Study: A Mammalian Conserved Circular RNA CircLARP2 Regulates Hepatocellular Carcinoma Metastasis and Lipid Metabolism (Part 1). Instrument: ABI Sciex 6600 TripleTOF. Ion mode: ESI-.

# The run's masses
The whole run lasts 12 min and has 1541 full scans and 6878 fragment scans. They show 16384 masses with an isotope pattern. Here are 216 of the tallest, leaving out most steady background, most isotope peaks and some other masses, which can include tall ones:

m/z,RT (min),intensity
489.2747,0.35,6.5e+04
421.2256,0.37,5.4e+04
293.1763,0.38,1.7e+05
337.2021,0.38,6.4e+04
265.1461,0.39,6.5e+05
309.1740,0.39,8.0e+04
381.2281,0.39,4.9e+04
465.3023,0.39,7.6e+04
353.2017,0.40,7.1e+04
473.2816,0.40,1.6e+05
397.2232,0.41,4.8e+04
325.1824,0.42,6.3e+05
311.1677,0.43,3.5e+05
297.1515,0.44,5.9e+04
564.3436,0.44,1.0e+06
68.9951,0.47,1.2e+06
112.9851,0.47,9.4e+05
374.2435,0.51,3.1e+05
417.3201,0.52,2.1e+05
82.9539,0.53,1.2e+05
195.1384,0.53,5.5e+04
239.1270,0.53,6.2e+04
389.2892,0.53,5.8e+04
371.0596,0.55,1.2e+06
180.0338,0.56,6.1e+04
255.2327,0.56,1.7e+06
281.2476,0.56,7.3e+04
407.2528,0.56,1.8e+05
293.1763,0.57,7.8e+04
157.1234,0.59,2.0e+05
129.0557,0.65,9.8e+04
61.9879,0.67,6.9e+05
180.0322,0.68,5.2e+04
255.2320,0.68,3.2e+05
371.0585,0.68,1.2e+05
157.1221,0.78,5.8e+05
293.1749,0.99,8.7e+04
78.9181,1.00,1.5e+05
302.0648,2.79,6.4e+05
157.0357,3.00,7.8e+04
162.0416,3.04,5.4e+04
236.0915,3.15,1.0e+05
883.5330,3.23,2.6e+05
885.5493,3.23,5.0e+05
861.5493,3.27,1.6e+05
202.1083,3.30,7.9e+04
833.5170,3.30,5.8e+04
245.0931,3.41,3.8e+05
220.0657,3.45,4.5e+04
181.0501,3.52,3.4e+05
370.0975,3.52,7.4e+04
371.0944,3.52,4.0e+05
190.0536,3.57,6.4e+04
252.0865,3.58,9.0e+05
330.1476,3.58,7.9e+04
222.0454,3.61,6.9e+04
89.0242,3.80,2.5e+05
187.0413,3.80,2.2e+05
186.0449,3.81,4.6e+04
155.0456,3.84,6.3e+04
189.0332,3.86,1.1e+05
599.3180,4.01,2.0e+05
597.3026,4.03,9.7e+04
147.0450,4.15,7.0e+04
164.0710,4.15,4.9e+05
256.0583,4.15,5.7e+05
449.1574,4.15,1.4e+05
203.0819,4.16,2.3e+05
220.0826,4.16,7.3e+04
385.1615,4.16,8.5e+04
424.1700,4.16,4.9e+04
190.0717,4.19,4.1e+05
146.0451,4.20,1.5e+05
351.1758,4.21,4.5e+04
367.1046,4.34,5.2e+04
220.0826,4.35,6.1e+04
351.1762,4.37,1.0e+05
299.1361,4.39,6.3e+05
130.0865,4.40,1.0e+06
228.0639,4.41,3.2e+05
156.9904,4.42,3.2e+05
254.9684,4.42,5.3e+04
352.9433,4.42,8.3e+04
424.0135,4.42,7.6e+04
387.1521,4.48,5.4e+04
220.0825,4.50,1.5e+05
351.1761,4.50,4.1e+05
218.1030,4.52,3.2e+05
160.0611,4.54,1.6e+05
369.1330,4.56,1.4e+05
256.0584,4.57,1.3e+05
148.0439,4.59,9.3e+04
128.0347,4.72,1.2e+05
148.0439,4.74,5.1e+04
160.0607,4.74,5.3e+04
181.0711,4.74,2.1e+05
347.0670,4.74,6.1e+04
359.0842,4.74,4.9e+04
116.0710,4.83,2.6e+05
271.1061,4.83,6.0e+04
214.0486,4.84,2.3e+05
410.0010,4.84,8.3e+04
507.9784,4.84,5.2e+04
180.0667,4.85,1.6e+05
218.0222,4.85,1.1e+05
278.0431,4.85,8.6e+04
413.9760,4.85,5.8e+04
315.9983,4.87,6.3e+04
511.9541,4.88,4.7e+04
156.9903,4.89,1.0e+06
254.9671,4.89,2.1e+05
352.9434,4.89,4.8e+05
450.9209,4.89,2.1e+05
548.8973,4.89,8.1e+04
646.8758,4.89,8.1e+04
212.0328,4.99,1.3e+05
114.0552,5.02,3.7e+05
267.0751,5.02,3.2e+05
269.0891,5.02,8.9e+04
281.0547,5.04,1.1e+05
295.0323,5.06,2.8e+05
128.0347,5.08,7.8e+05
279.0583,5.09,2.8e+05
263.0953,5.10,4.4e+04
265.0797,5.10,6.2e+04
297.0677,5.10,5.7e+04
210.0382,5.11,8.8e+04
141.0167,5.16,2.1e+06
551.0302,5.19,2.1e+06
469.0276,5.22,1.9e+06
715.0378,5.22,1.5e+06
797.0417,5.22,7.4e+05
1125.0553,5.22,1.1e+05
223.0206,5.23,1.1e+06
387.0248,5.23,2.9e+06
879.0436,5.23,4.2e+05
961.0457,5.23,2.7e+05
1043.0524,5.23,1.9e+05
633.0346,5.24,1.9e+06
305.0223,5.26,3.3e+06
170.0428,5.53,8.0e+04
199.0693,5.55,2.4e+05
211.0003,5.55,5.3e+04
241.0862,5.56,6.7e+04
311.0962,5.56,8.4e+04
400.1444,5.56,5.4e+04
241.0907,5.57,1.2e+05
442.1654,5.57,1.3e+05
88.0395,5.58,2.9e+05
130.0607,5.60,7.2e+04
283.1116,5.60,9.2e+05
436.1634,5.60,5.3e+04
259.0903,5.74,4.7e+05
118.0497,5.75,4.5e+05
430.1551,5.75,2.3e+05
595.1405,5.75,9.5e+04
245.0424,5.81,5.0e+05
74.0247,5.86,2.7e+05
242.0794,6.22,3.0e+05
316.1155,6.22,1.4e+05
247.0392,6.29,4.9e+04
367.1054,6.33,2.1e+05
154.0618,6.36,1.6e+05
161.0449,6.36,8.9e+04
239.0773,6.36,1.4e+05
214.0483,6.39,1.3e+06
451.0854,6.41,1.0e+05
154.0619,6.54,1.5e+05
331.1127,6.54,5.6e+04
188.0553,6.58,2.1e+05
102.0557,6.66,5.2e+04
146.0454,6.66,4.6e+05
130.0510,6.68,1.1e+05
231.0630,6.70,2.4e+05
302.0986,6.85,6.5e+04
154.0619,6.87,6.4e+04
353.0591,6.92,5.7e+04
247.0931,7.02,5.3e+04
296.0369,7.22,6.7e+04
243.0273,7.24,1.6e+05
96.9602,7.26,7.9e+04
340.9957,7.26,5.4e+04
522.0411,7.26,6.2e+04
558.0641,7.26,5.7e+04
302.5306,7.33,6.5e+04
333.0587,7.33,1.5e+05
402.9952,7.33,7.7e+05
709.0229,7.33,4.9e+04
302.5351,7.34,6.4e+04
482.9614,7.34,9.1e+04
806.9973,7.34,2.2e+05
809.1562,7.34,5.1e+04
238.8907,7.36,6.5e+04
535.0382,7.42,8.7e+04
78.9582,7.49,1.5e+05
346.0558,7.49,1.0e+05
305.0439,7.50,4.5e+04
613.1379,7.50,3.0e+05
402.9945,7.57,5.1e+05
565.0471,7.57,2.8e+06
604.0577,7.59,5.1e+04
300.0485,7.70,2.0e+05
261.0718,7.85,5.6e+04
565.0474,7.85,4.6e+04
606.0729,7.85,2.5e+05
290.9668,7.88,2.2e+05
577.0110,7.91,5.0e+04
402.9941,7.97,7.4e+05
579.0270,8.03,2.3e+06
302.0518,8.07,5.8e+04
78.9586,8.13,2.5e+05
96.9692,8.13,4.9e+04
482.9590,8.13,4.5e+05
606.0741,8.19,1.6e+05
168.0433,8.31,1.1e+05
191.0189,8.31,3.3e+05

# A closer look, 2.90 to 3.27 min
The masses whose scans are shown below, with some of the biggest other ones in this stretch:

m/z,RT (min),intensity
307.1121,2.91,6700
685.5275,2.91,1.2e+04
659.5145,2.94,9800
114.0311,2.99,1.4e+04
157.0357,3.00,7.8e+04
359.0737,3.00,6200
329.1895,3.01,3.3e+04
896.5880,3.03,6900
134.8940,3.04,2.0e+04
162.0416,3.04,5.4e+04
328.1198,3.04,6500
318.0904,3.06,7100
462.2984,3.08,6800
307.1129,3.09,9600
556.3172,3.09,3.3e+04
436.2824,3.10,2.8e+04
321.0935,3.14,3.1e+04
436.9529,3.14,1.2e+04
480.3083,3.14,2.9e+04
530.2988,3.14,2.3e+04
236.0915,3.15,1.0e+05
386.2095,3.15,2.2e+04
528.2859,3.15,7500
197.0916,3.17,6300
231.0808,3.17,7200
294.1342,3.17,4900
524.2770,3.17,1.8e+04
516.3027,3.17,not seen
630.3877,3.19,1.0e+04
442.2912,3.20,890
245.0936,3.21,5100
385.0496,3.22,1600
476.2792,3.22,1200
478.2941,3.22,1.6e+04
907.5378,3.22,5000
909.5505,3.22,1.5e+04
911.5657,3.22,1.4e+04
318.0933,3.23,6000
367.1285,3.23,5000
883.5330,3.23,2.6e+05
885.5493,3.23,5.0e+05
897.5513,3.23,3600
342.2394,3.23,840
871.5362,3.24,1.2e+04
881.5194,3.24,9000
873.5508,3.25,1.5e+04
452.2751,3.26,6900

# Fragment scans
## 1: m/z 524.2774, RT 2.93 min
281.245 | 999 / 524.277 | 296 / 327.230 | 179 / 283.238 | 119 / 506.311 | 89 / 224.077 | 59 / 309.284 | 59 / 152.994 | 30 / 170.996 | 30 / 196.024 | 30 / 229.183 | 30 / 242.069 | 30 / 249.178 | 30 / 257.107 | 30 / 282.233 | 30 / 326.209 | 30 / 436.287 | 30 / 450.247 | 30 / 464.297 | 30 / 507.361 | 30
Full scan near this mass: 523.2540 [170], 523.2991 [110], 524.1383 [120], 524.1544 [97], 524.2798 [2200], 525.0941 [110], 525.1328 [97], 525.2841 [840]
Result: Ion formula probably C27H43NO7P-. A better scan would help confirm this. Much of the strong signal is not assigned to this ion.

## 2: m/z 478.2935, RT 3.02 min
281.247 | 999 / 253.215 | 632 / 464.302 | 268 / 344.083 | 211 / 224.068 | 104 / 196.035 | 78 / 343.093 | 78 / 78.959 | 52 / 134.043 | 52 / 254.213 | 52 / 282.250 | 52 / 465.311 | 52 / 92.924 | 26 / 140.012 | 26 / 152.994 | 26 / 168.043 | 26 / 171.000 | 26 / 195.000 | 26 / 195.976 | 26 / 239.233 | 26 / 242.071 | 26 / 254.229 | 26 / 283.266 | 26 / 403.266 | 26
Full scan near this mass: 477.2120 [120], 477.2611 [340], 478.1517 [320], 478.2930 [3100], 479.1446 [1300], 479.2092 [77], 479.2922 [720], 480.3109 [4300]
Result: Fragment formulas: 281.247 C18H33O2-, 253.215 C16H29O2-. Fragments are those of a lysophosphatidylethanolamine. Mass fits LPE 18:1, C23H46NO7P, as [M-H]-. The chain is known only by its carbons and double bonds.

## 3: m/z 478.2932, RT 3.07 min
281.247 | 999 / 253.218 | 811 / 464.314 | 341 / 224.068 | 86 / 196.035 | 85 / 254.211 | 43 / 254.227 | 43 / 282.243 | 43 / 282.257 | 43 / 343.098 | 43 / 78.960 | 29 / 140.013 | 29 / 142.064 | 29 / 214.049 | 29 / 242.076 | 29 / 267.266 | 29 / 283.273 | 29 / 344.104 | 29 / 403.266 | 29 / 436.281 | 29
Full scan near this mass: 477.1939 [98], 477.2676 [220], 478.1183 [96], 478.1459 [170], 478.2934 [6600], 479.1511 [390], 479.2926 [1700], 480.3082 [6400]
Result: Fragments are those of a lysophosphatidylethanolamine. Mass fits LPE 18:1, C23H46NO7P, as [M-H]-. Double-bond position and branching are not determined.

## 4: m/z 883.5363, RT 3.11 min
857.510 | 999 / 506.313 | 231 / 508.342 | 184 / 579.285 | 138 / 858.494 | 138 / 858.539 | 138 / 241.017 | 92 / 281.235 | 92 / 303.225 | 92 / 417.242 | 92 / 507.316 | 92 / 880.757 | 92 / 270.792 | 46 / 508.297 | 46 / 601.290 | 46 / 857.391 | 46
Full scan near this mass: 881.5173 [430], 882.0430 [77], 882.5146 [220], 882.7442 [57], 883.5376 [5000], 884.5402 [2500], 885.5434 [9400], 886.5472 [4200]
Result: Likely the lipid PI 38:5 (C47H81O13P, [M-H]-). Estimated probability 0.77.

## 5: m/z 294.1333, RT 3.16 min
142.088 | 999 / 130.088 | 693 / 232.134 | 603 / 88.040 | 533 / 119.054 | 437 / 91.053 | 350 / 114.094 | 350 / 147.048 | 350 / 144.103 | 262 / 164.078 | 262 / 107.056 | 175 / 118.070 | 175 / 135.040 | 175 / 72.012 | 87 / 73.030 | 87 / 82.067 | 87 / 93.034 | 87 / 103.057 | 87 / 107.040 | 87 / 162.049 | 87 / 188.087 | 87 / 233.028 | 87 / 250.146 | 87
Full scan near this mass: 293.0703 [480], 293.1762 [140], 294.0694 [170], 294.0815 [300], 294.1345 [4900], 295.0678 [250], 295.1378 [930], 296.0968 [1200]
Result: Likely formula C15H21NO5 ([M-H]-, ion C15H20NO5-). A better scan would help confirm this. Estimated probability 0.80.
Possible structures for C15H21NO5 [M-H]- (probability): 0.17 Boc-Ser(Bzl)-OH, CC(C)(C)OC(=O)NC(COCc1ccccc1)C(=O)O; 0.07 CC(C)CC(NC(Cc1ccc(O)cc1)C(=O)O)C(=O)O; 0.04 CC(C)CC(NC(=O)CCc1ccc(O)c(O)c1)C(=O)O; 0.72 other

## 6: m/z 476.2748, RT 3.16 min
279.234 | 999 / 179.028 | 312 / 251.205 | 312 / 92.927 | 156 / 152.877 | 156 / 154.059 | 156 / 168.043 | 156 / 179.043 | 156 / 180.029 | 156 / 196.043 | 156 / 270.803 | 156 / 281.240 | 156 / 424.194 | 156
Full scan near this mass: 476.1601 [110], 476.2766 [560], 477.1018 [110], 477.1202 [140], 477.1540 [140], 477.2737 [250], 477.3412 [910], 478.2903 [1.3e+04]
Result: Likely the lipid LPE 18:2 (C23H44NO7P, [M-H]-). A better scan would help confirm this. Estimated probability 0.75. The spectrum may be mixed.

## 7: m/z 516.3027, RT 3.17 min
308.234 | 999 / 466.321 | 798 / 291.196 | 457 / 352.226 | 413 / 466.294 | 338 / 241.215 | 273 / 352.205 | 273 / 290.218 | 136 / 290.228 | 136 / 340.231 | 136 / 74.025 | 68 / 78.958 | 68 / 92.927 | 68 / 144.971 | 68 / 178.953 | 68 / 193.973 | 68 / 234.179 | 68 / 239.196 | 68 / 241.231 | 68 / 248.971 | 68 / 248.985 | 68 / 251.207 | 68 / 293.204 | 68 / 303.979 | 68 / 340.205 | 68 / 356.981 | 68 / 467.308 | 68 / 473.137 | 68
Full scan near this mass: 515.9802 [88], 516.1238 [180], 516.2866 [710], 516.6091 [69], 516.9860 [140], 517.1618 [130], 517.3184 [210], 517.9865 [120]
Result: Formula candidates: C26H46NO7S- 0.11. Small ions: 74.025 C2H4NO2-.

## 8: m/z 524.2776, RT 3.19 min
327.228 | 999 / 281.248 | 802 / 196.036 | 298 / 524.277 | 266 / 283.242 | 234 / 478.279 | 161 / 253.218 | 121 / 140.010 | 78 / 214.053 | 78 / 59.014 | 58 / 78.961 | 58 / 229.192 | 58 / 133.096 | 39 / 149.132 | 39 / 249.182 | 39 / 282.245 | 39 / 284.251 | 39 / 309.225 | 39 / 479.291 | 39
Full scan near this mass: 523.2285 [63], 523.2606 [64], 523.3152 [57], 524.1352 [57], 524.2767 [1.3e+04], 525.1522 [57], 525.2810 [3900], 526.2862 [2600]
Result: Assigned ions: 283.242 C21H31-, 281.248 C18H33O2-, 253.218 C16H29O2-, 140.010 C2H7NO4P-, 59.014 C2H3O2-. A weak lead: LPE 22:6, C27H44NO7P, [M-H]-. Estimated probability 0.57.

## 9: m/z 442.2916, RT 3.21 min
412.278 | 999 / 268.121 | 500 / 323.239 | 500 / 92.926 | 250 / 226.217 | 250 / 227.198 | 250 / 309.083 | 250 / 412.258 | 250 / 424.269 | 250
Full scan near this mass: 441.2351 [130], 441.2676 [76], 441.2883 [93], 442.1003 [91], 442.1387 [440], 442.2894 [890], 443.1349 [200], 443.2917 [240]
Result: Formula candidates: C22H40N3O6- 0.17. Losses from the precursor: CH2O to 412.278.

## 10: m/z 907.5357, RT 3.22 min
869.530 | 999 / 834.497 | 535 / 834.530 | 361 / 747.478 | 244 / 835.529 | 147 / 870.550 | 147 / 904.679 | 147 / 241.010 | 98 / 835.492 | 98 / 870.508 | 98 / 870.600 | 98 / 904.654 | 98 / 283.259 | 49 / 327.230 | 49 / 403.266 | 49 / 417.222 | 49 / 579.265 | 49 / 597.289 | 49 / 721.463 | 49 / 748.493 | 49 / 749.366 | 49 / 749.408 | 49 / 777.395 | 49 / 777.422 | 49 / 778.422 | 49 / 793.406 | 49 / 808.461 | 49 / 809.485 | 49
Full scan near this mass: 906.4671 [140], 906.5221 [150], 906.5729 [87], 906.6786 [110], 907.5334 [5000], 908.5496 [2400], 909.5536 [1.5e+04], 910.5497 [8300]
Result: Fragment formulas: 749.366 C39H58O12P-, 241.010 C6H10O8P-. Ion formula probably C49H80O13P-.

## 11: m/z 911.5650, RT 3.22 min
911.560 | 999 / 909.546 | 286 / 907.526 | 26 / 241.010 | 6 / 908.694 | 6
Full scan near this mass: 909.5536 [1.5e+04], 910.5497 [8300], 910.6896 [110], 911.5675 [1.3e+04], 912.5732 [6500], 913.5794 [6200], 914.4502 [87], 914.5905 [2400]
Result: Ion formula probably C49H84O13P-.

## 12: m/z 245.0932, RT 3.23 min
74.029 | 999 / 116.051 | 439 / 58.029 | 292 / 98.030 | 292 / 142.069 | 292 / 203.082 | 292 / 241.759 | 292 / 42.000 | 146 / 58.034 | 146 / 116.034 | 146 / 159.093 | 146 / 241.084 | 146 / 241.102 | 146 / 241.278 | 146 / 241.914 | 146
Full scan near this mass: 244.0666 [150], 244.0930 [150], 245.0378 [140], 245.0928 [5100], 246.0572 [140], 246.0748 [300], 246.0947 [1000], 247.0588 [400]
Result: Composition C13H13N2O3-; not identified further. A better scan would help confirm this. Much of the strong signal is not assigned to this ion.

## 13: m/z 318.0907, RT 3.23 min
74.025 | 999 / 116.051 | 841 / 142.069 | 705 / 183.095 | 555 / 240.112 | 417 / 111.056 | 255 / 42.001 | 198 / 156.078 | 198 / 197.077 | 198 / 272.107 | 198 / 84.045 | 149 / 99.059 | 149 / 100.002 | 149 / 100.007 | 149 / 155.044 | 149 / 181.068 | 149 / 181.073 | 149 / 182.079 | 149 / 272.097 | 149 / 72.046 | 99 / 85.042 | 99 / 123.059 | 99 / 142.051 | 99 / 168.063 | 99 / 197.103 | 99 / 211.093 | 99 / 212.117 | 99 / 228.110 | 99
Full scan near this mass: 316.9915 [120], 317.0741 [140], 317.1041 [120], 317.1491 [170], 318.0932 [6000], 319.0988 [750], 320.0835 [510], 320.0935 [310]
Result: Formula candidates: C15H16N3O3S- 0.28. Small ions: 116.051 C8H6N-, 74.025 C2H4NO2-, 72.046 C3H6NO-. Commonly read as 74.025 (glycinate), though other structures fit.

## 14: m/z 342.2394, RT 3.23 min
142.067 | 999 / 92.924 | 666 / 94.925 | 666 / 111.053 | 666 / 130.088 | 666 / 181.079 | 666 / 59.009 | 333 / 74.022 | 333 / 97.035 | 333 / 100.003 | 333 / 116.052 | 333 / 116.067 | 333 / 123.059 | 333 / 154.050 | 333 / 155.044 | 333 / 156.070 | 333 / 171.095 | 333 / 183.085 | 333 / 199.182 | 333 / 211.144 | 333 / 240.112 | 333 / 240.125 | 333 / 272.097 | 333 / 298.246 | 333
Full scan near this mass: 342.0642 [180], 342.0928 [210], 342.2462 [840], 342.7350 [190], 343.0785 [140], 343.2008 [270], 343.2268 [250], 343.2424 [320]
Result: Composition C17H32N3O4-; not identified further. A better scan would help confirm this. Much of the strong signal is not assigned to this ion.

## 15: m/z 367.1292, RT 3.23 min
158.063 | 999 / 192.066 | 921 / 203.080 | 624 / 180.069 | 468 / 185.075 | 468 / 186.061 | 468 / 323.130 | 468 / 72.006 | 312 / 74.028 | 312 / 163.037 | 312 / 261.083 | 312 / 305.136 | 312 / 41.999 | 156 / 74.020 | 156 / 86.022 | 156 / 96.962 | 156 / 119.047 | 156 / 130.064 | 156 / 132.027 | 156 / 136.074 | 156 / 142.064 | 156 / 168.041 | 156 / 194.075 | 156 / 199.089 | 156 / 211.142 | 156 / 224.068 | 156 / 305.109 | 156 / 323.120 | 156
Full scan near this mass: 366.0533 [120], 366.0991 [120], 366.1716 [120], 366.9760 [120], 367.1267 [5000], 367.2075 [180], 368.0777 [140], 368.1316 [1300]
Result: Fragments: 192.066 C10H10NO3-, 163.037 C4H7N2O5-, 119.047 C3H7N2O3-, 41.999 CNO-. Ion formula probably C20H19N2O5-.

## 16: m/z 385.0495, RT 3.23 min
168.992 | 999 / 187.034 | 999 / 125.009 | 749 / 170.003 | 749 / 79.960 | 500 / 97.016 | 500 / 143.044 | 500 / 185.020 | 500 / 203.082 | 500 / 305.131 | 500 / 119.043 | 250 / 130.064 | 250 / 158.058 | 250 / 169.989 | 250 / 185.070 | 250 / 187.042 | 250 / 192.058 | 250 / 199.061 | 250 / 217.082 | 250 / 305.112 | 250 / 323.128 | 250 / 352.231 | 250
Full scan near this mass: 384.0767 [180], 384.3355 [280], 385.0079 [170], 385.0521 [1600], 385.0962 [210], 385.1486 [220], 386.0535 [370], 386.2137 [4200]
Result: Fragment formulas: 185.020 C6H5N2O5-, 168.992 C2H5N2O5S-. Ion formula probably C18H13N2O6S-.

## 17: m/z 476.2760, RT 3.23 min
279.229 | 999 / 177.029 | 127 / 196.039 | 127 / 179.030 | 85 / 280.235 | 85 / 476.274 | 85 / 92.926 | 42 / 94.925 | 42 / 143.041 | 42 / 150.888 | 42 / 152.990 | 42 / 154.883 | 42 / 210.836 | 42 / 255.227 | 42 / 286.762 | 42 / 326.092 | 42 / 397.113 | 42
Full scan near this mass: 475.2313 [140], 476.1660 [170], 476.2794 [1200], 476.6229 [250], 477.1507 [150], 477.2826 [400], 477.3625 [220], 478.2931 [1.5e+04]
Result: Ion formula probably C23H43NO7P-.

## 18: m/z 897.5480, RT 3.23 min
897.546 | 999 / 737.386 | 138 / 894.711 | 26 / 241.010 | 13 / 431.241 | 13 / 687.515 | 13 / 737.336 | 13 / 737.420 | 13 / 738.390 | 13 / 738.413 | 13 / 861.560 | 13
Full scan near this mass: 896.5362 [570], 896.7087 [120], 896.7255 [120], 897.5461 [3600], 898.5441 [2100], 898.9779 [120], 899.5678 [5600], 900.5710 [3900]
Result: Ion formula probably C46H83NaO13P-. Another ion of the same compound would help confirm this.

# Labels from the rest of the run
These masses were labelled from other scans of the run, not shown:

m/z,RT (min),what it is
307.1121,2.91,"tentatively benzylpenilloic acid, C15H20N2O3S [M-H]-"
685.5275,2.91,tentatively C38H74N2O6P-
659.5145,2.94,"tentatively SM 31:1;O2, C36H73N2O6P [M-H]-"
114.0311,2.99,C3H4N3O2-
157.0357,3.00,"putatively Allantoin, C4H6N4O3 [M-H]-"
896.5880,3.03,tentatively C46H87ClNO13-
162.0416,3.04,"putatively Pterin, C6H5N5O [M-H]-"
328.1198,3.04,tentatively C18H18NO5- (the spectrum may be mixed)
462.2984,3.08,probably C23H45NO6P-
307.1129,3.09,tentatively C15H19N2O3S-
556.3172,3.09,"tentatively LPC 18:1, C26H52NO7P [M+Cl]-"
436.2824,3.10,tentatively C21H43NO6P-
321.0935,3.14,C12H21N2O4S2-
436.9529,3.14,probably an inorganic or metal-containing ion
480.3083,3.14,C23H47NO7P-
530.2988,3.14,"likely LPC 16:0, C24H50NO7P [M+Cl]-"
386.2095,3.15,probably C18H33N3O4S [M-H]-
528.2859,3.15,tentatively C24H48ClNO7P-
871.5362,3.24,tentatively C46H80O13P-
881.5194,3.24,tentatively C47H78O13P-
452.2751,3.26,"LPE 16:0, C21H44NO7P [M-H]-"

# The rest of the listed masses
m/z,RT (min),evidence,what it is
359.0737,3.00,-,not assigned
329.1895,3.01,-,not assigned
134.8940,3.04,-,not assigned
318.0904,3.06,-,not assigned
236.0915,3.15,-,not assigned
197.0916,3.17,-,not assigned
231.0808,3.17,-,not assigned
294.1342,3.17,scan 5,probably C15H21NO5 [M-H]-
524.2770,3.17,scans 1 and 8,"tentatively LPE 22:6, C27H44NO7P [M-H]-"
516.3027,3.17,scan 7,not assigned
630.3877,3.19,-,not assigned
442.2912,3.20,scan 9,not assigned
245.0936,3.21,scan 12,probably C13H13N2O3- (the spectrum may be mixed)
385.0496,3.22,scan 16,tentatively C18H13N2O6S-
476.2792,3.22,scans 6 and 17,"likely LPE 18:2, C23H44NO7P [M-H]- (the spectrum may be mixed)"
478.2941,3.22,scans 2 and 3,"LPE 18:1, C23H46NO7P [M-H]-"
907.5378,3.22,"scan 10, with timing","tentatively C49H80O13P-, though it may just be [M-H+CH3COONa]- of the molecule that gives 871.5362 (tentatively C45H79O11P)"
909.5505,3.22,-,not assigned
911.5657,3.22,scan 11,tentatively C49H84O13P-
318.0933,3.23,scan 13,not assigned
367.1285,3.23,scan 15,tentatively C20H19N2O5-
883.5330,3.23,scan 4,"likely PI 38:5, C47H81O13P [M-H]-"
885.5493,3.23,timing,probably [M+CH3COO]- of the molecule that gives 871.5362 (tentatively C45H79O11P)
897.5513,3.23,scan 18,tentatively C46H83NaO13P-
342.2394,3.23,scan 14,probably C17H32N3O4- (the spectrum may be mixed)
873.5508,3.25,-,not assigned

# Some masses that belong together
- At 3.24 min, 2 masses probably come from one molecule, C45H79O11P: 871.5362 [M+HCOO]- and 885.5493 [M+CH3COO]-.